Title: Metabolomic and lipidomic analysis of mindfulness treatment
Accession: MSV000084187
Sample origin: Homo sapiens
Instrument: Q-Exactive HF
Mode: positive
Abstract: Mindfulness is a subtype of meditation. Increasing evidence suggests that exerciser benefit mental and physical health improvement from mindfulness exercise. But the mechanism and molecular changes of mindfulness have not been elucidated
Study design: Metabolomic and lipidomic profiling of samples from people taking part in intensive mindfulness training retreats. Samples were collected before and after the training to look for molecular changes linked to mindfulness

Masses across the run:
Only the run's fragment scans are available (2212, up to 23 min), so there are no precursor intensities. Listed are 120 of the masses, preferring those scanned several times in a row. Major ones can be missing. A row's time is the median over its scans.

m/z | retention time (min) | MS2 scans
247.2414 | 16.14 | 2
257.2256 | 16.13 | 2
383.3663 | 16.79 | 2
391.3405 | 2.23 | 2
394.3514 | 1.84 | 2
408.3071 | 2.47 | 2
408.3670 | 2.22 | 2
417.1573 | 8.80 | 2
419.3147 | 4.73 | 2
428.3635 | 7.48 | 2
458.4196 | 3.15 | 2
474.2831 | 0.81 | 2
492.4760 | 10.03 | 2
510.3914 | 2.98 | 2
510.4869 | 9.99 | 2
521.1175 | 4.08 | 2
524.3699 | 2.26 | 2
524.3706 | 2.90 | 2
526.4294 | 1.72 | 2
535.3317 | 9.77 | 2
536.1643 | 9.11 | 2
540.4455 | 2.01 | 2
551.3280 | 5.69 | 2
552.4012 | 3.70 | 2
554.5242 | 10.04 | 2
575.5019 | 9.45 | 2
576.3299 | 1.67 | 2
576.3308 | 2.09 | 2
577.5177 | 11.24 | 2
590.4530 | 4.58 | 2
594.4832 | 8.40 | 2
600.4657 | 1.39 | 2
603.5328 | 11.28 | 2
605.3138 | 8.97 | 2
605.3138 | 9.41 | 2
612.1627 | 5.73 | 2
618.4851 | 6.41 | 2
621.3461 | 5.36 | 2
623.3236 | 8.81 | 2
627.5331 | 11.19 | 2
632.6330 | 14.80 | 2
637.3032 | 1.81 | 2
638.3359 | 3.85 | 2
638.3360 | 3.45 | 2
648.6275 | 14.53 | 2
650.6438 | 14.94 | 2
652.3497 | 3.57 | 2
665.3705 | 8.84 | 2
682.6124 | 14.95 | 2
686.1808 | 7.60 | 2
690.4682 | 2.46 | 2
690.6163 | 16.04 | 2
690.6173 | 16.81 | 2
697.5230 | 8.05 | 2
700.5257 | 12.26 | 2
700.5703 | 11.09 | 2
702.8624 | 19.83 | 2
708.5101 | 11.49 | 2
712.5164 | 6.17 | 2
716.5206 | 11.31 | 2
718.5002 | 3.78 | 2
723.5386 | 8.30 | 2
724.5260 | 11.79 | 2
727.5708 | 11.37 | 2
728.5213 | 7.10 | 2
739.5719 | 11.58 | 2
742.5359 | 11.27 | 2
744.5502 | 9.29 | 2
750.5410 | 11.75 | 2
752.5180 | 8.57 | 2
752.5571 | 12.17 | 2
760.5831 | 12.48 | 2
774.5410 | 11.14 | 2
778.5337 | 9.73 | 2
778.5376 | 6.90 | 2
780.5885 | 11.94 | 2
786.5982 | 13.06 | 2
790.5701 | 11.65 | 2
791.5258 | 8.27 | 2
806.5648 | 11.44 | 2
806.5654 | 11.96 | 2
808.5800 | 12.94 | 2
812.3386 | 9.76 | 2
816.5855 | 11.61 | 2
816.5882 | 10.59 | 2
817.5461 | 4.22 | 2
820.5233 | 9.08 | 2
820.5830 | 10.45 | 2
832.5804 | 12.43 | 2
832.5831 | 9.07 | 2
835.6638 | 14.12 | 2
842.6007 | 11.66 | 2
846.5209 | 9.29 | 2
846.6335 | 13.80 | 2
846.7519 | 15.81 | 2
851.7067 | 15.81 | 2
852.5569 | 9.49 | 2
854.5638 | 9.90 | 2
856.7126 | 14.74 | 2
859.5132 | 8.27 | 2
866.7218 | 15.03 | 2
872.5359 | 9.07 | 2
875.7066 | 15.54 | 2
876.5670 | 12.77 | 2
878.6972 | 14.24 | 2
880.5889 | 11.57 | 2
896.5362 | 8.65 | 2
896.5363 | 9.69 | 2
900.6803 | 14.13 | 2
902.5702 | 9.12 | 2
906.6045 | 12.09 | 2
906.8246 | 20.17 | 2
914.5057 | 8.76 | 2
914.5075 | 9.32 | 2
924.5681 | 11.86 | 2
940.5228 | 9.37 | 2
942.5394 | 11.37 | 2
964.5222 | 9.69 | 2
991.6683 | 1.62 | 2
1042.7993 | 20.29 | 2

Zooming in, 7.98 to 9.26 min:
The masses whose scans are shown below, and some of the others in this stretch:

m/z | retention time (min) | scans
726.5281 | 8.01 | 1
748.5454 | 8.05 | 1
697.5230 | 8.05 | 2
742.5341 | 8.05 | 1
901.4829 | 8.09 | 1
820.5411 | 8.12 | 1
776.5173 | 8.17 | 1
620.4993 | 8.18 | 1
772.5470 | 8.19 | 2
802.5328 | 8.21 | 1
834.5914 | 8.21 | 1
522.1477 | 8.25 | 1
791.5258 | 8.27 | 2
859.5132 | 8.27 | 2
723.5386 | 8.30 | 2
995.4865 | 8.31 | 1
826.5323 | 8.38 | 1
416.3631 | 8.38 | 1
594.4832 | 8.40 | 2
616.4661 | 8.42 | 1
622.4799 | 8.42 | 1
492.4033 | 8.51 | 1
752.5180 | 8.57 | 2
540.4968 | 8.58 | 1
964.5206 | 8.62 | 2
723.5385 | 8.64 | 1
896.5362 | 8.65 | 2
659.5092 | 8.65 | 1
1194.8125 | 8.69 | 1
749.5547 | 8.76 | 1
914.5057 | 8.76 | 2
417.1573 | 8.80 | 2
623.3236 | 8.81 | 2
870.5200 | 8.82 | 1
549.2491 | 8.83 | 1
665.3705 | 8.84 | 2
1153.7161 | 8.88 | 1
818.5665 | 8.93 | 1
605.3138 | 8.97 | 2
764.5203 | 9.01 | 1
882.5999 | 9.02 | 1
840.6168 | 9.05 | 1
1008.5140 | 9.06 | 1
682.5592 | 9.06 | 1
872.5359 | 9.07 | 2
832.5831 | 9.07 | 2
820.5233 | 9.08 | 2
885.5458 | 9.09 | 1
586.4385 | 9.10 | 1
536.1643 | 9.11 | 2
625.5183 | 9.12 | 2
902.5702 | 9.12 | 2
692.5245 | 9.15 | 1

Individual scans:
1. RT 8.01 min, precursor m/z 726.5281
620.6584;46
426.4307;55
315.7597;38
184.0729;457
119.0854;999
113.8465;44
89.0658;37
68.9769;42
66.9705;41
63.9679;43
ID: Fragments with one fitting formula: 119.0854 C9H11+. Candidate ion formulas, none certain: C44H72NO7+ 0.40.

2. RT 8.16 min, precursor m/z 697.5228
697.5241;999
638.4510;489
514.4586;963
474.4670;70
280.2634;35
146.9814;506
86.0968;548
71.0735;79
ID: Composition C37H75N2NaO6P+; not identified further.
Fragment ions: m/z 86.0968 C5H12N+; m/z 146.9814 C2H5NaO4P+; m/z 514.4586 C32H61NNaO2+ loss of C5H14NO4P; m/z 638.4510 C34H66NNaO6P+ loss of C3H9N; m/z 697.5241 precursor

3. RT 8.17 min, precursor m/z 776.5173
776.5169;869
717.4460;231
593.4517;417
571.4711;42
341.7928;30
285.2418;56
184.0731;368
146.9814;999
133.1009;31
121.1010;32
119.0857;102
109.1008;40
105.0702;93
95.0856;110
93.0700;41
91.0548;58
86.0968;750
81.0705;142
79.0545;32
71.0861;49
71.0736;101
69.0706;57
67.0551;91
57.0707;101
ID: C42H76NNaO8P+; most likely C42H76NO8P as [M+Na]+. No structure assigned.
Fragment ions: m/z 57.0707 C4H9+; m/z 67.0551 C5H7+; m/z 69.0706 C5H9+; m/z 71.0861 C5H11+; m/z 81.0705 C6H9+; m/z 86.0968 C5H12N+; m/z 91.0548 C7H7+; m/z 93.0700 C7H9+; m/z 95.0856 C7H11+; m/z 105.0702 C8H9+; m/z 119.0857 C9H11+; m/z 146.9814 C2H5NaO4P+; m/z 285.2418 C17H33O3+; m/z 717.4460 C39H67NaO8P+ loss of C3H9N; m/z 776.5169 precursor

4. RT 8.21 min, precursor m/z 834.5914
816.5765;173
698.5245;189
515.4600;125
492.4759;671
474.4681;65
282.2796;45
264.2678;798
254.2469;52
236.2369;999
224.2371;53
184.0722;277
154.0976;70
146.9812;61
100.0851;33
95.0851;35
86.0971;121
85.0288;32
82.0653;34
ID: C44H84NO13+; most likely C44H83NO13 as [M+H]+. No structure assigned.
Fragment ions: m/z 86.0971 C5H12N+; m/z 224.2371 C15H30N+; m/z 236.2369 C16H30N+; m/z 254.2469 C16H32NO+; m/z 264.2678 C18H34N+; m/z 282.2796 C18H36NO+; m/z 474.4681 C32H60NO+; m/z 492.4759 C32H62NO2+; m/z 698.5245 C39H72NO9+ loss of C5H12O4

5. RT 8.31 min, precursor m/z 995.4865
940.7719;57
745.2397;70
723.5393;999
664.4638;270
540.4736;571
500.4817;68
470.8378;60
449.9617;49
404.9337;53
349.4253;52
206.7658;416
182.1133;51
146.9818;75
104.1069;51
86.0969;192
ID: Fragments with one fitting formula: 104.1069 C5H14NO+, 86.0969 C5H12N+. Commonly read as 86.0969 (leucine or isoleucine immonium), though other structures fit.

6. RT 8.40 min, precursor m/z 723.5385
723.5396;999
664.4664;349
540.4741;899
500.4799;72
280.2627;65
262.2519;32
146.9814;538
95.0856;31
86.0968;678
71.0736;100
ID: Composition C39H77N2NaO6P+; not identified further.
Fragment ions: m/z 86.0968 C5H12N+; m/z 146.9814 C2H5NaO4P+; m/z 500.4799 C32H63NNaO+; m/z 540.4741 C34H63NNaO2+ loss of C5H14NO4P; m/z 664.4664 C36H68NNaO6P+ loss of C3H9N; m/z 723.5396 precursor

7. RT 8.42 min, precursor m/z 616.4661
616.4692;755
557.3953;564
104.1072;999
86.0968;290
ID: A weak lead: LPC O-24:0, C32H68NO6P, [M+Na]+.
Fragment ions: m/z 86.0968 C5H12N+; m/z 104.1072 C5H14NO+; m/z 557.3953 C29H59NaO6P+ loss of C3H9N; m/z 616.4692 precursor

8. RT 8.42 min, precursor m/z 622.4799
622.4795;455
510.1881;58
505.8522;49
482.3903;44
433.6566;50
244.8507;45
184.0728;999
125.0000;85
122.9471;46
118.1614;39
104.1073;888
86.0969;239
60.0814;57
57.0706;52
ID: Composition C33H69NO7P+; not identified further.
Fragment ions: m/z 57.0706 C4H9+; m/z 60.0814 C3H10N+; m/z 86.0969 C5H12N+; m/z 104.1073 C5H14NO+; m/z 122.9471 CO5P+; m/z 125.0000 C2H6O4P+; m/z 184.0728 C5H15NO4P+; m/z 622.4795 precursor

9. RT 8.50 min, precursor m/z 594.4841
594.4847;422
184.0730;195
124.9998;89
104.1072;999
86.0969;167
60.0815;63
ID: Elutes with scan 7, and the two masses fit one molecule, C32H68NO6P, as [M+Na]+ there and [M+H]+ here. So this ion is probably C32H69NO6P+.
Fragment ions: m/z 60.0815 C3H10N+; m/z 86.0969 C5H12N+; m/z 104.1072 C5H14NO+; m/z 124.9998 C2H6O4P+; m/z 184.0730 C5H15NO4P+; m/z 594.4847 precursor

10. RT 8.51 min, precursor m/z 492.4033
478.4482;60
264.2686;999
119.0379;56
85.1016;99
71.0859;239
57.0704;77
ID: Tentative composition C30H54NO4+.
Fragment ions: m/z 57.0704 C4H9+; m/z 71.0859 C5H11+; m/z 85.1016 C6H13+; m/z 264.2686 C18H34N+

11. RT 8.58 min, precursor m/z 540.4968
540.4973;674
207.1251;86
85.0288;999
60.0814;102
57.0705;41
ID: Composition C33H66NO4+; not identified further.
Fragment ions: m/z 57.0705 C4H9+; m/z 60.0814 C3H10N+; m/z 85.0288 C4H5O2+; m/z 540.4973 precursor

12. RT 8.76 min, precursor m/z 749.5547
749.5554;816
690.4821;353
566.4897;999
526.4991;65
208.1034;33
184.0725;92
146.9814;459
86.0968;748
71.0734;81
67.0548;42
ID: C41H79N2NaO6P+; most likely C41H79N2O6P as [M+Na]+. No structure assigned. Class: Sphingolipids.
Fragment ions: m/z 67.0548 C5H7+; m/z 86.0968 C5H12N+; m/z 146.9814 C2H5NaO4P+; m/z 690.4821 C38H70NNaO6P+ loss of C3H9N; m/z 749.5554 precursor

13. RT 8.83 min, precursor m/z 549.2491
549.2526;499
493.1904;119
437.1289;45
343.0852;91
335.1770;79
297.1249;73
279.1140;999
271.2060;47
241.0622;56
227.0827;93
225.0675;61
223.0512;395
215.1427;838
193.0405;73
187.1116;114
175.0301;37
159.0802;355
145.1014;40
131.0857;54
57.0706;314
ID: [M+H]+ of C29H42O6P2; a weak lead is CC(C)(C)c1ccc(OP2OCC3(COP(Oc4ccccc4C(C)(C)C)OC3)CO2)c(C(C)(C)C)c1 or something close to it. Class: Benzene and substituted derivatives.
Fragment ions: m/z 57.0706 C4H9+; m/z 131.0857 C10H11+; m/z 159.0802 C11H11O+; m/z 187.1116 C13H15O+; m/z 215.1427 C15H19O+; m/z 223.0512 C11H12O3P+; m/z 225.0675 C11H14O3P+; m/z 227.0827 C11H16O3P+; m/z 271.2060 C19H27O+; m/z 279.1140 C15H20O3P+; m/z 335.1770 C19H28O3P+; m/z 343.0852 C15H21O5P2+; m/z 437.1289 C21H27O6P2+ loss of C8H16; m/z 493.1904 C25H35O6P2+ loss of C4H8; m/z 549.2526 precursor

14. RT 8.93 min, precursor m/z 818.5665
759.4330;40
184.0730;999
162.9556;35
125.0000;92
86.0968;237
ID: Composition C47H81NO8P+; not identified further.
Fragment ions: m/z 86.0968 C5H12N+; m/z 125.0000 C2H6O4P+; m/z 184.0730 C5H15NO4P+

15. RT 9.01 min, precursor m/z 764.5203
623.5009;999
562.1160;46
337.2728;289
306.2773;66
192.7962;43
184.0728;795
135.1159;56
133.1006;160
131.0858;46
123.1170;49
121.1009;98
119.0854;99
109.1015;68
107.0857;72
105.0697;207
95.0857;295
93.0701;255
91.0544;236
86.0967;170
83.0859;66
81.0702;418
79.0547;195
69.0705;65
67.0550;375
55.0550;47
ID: Composition C43H75NO8P+; not identified further. Class: Glycerophospholipids.
Fragment ions: m/z 55.0550 C4H7+; m/z 67.0550 C5H7+; m/z 69.0705 C5H9+; m/z 79.0547 C6H7+; m/z 81.0702 C6H9+; m/z 83.0859 C6H11+; m/z 86.0967 C5H12N+; m/z 91.0544 C7H7+; m/z 93.0701 C7H9+; m/z 95.0857 C7H11+; m/z 105.0697 C8H9+; m/z 107.0857 C8H11+; m/z 109.1015 C8H13+; m/z 119.0854 C9H11+; m/z 121.1009 C9H13+; m/z 123.1170 C9H15+; m/z 131.0858 C10H11+; m/z 133.1006 C10H13+; m/z 184.0728 C5H15NO4P+; m/z 337.2728 C21H37O3+

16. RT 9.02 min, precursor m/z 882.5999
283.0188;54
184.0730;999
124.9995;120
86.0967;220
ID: PC 44:10, C52H84NO8P, [M+H]+; phosphatidylcholine by its class-specific fragments.
Fragment ions: m/z 86.0967 C5H12N+; m/z 124.9995 C2H6O4P+; m/z 184.0730 C5H15NO4P+

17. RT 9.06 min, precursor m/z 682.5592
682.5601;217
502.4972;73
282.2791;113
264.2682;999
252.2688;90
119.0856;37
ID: C40H76NO7+; most likely C40H77NO8 as [M+H-H2O]+. No structure assigned. Class: Sphingolipids.
Fragment ions: m/z 252.2688 C17H34N+; m/z 264.2682 C18H34N+; m/z 282.2791 C18H36NO+; m/z 502.4972 C34H64NO+ loss of C6H12O6; m/z 682.5601 precursor

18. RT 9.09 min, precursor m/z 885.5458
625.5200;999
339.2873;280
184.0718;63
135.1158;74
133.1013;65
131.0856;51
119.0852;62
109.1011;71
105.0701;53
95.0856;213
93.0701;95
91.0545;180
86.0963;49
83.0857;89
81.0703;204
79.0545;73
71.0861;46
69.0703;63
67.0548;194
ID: C47H82O13P+; most likely C47H81O13P as [M+H]+. No structure assigned. Class: Glycerophospholipids.
Fragment ions: m/z 67.0548 C5H7+; m/z 69.0703 C5H9+; m/z 71.0861 C5H11+; m/z 79.0545 C6H7+; m/z 81.0703 C6H9+; m/z 83.0857 C6H11+; m/z 91.0545 C7H7+; m/z 93.0701 C7H9+; m/z 95.0856 C7H11+; m/z 105.0701 C8H9+; m/z 109.1011 C8H13+; m/z 119.0852 C9H11+; m/z 131.0856 C10H11+; m/z 133.1013 C10H13+

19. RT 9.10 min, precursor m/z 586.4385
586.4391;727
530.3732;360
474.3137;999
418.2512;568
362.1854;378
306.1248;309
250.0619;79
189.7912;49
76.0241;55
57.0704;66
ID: C36H61NO3P+; most likely C36H60NO3P as [M+H]+. No structure assigned.
Fragment ions: m/z 57.0704 C4H9+; m/z 250.0619 C12H13NO3P+; m/z 306.1248 C16H21NO3P+; m/z 418.2512 C24H37NO3P+ loss of C12H24; m/z 474.3137 C28H45NO3P+ loss of C8H16; m/z 586.4391 precursor
Structure candidates for C36H60NO3P [M+H]+, most likely first: CCCCN(CCCC)P(=O)(Oc1ccc(C(C)(C)C)cc1C(C)(C)C)Oc1ccc(C(C)(C)C)cc1C(C)(C)C (in silico): 0.11; CC(C)(C)c1cc(C(C)(C)C)c(OP(N)(=O)Oc2c(C(C)(C)C)cc(C(C)(C)C)cc2C(C)(C)C)c(C(C)(C)C)c1 (in silico): 0.03; other: 0.86

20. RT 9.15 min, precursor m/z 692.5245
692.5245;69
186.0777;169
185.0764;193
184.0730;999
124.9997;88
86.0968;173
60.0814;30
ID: Lipid: PC 29:0 (C37H74NO8P, [M+H]+). Only the total of carbons and double bonds is known.
Fragment ions: m/z 86.0968 C5H12N+; m/z 124.9997 C2H6O4P+; m/z 184.0730 C5H15NO4P+; m/z 692.5245 precursor

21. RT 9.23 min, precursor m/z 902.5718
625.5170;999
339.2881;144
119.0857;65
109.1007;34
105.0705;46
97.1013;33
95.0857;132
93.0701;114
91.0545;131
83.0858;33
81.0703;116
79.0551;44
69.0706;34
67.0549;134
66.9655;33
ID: Comes out with scan 18, and together they fit one molecule, C47H81O13P, as [M+H]+ there and [M+NH4]+ here. [M+NH4]+ of PI 38:5, C47H81O13P (rule-based lipid annotation). Sum composition; the individual chains are not resolved.
Fragment ions: m/z 67.0549 C5H7+; m/z 79.0551 C6H7+; m/z 81.0703 C6H9+; m/z 91.0545 C7H7+; m/z 93.0701 C7H9+; m/z 95.0857 C7H11+; m/z 105.0705 C8H9+; m/z 119.0857 C9H11+; m/z 339.2881 C21H39O3+

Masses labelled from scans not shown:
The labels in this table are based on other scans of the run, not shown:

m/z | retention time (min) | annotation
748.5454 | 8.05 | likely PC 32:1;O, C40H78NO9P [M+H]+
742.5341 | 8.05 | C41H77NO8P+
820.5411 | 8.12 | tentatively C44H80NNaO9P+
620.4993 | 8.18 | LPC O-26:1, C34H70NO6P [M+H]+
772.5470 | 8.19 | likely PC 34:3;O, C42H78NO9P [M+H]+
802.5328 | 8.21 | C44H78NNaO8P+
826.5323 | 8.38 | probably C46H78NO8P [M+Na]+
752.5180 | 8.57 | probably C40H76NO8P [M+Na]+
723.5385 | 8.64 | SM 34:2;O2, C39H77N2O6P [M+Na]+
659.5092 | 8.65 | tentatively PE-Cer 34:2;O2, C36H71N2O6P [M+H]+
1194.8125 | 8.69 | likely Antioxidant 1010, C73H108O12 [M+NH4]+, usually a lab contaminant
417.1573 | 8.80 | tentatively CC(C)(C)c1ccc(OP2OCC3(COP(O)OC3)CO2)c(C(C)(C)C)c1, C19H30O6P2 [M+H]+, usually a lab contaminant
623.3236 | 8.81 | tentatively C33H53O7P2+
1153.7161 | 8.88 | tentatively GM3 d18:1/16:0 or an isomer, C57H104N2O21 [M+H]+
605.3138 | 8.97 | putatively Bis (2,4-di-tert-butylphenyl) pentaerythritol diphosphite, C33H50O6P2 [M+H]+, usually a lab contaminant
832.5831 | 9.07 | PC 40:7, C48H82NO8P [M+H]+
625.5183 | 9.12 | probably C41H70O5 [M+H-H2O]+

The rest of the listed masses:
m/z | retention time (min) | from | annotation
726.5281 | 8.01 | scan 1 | unknown
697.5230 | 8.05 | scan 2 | C37H75N2NaO6P+
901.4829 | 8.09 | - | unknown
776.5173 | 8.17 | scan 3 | probably C42H76NO8P [M+Na]+
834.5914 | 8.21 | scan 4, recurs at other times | probably C44H83NO13 [M+H]+ (perhaps background, or a peak's tail)
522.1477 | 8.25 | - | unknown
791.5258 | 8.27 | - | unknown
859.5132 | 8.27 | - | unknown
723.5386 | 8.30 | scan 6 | C39H77N2NaO6P+
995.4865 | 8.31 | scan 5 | unknown
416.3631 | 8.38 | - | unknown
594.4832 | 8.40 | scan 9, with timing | probably [M+H]+ of the molecule that gives 616.4661 (tentatively LPC O-24:0)
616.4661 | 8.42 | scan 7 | tentatively LPC O-24:0, C32H68NO6P [M+Na]+
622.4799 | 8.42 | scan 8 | C33H69NO7P+
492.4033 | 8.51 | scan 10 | tentatively C30H54NO4+
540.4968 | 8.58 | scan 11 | C33H66NO4+
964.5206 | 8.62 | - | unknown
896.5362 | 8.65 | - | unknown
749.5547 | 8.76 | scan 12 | probably C41H79N2O6P [M+Na]+
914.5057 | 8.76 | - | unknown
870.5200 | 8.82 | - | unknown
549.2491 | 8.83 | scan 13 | tentatively CC(C)(C)c1ccc(OP2OCC3(COP(Oc4ccccc4C(C)(C)C)OC3)CO2)c(C(C)(C)C)c1 or an isomer, C29H42O6P2 [M+H]+, usually a lab contaminant
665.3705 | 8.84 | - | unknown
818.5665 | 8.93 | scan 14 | C47H81NO8P+
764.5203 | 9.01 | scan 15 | C43H75NO8P+
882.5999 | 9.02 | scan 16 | PC 44:10, C52H84NO8P [M+H]+
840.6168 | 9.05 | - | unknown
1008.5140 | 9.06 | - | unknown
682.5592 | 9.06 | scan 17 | probably C40H77NO8 [M+H-H2O]+
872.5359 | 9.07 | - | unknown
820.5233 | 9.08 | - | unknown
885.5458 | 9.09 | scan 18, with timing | probably [M+H]+ of the molecule that gives 902.5702 (PI 38:5)
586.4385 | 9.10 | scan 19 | probably C36H60NO3P [M+H]+
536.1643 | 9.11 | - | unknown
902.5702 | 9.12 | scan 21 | PI 38:5, C47H81O13P [M+NH4]+
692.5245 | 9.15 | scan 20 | PC 29:0, C37H74NO8P [M+H]+

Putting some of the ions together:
- At 8.42 min, 2 masses probably come from one molecule, tentatively LPC O-24:0 (C32H68NO6P): 616.4661 [M+Na]+ and 594.4832 [M+H]+.
- At 9.12 min, 2 masses probably come from one molecule, PI 38:5 (C47H81O13P): 902.5702 [M+NH4]+ and 885.5458 [M+H]+.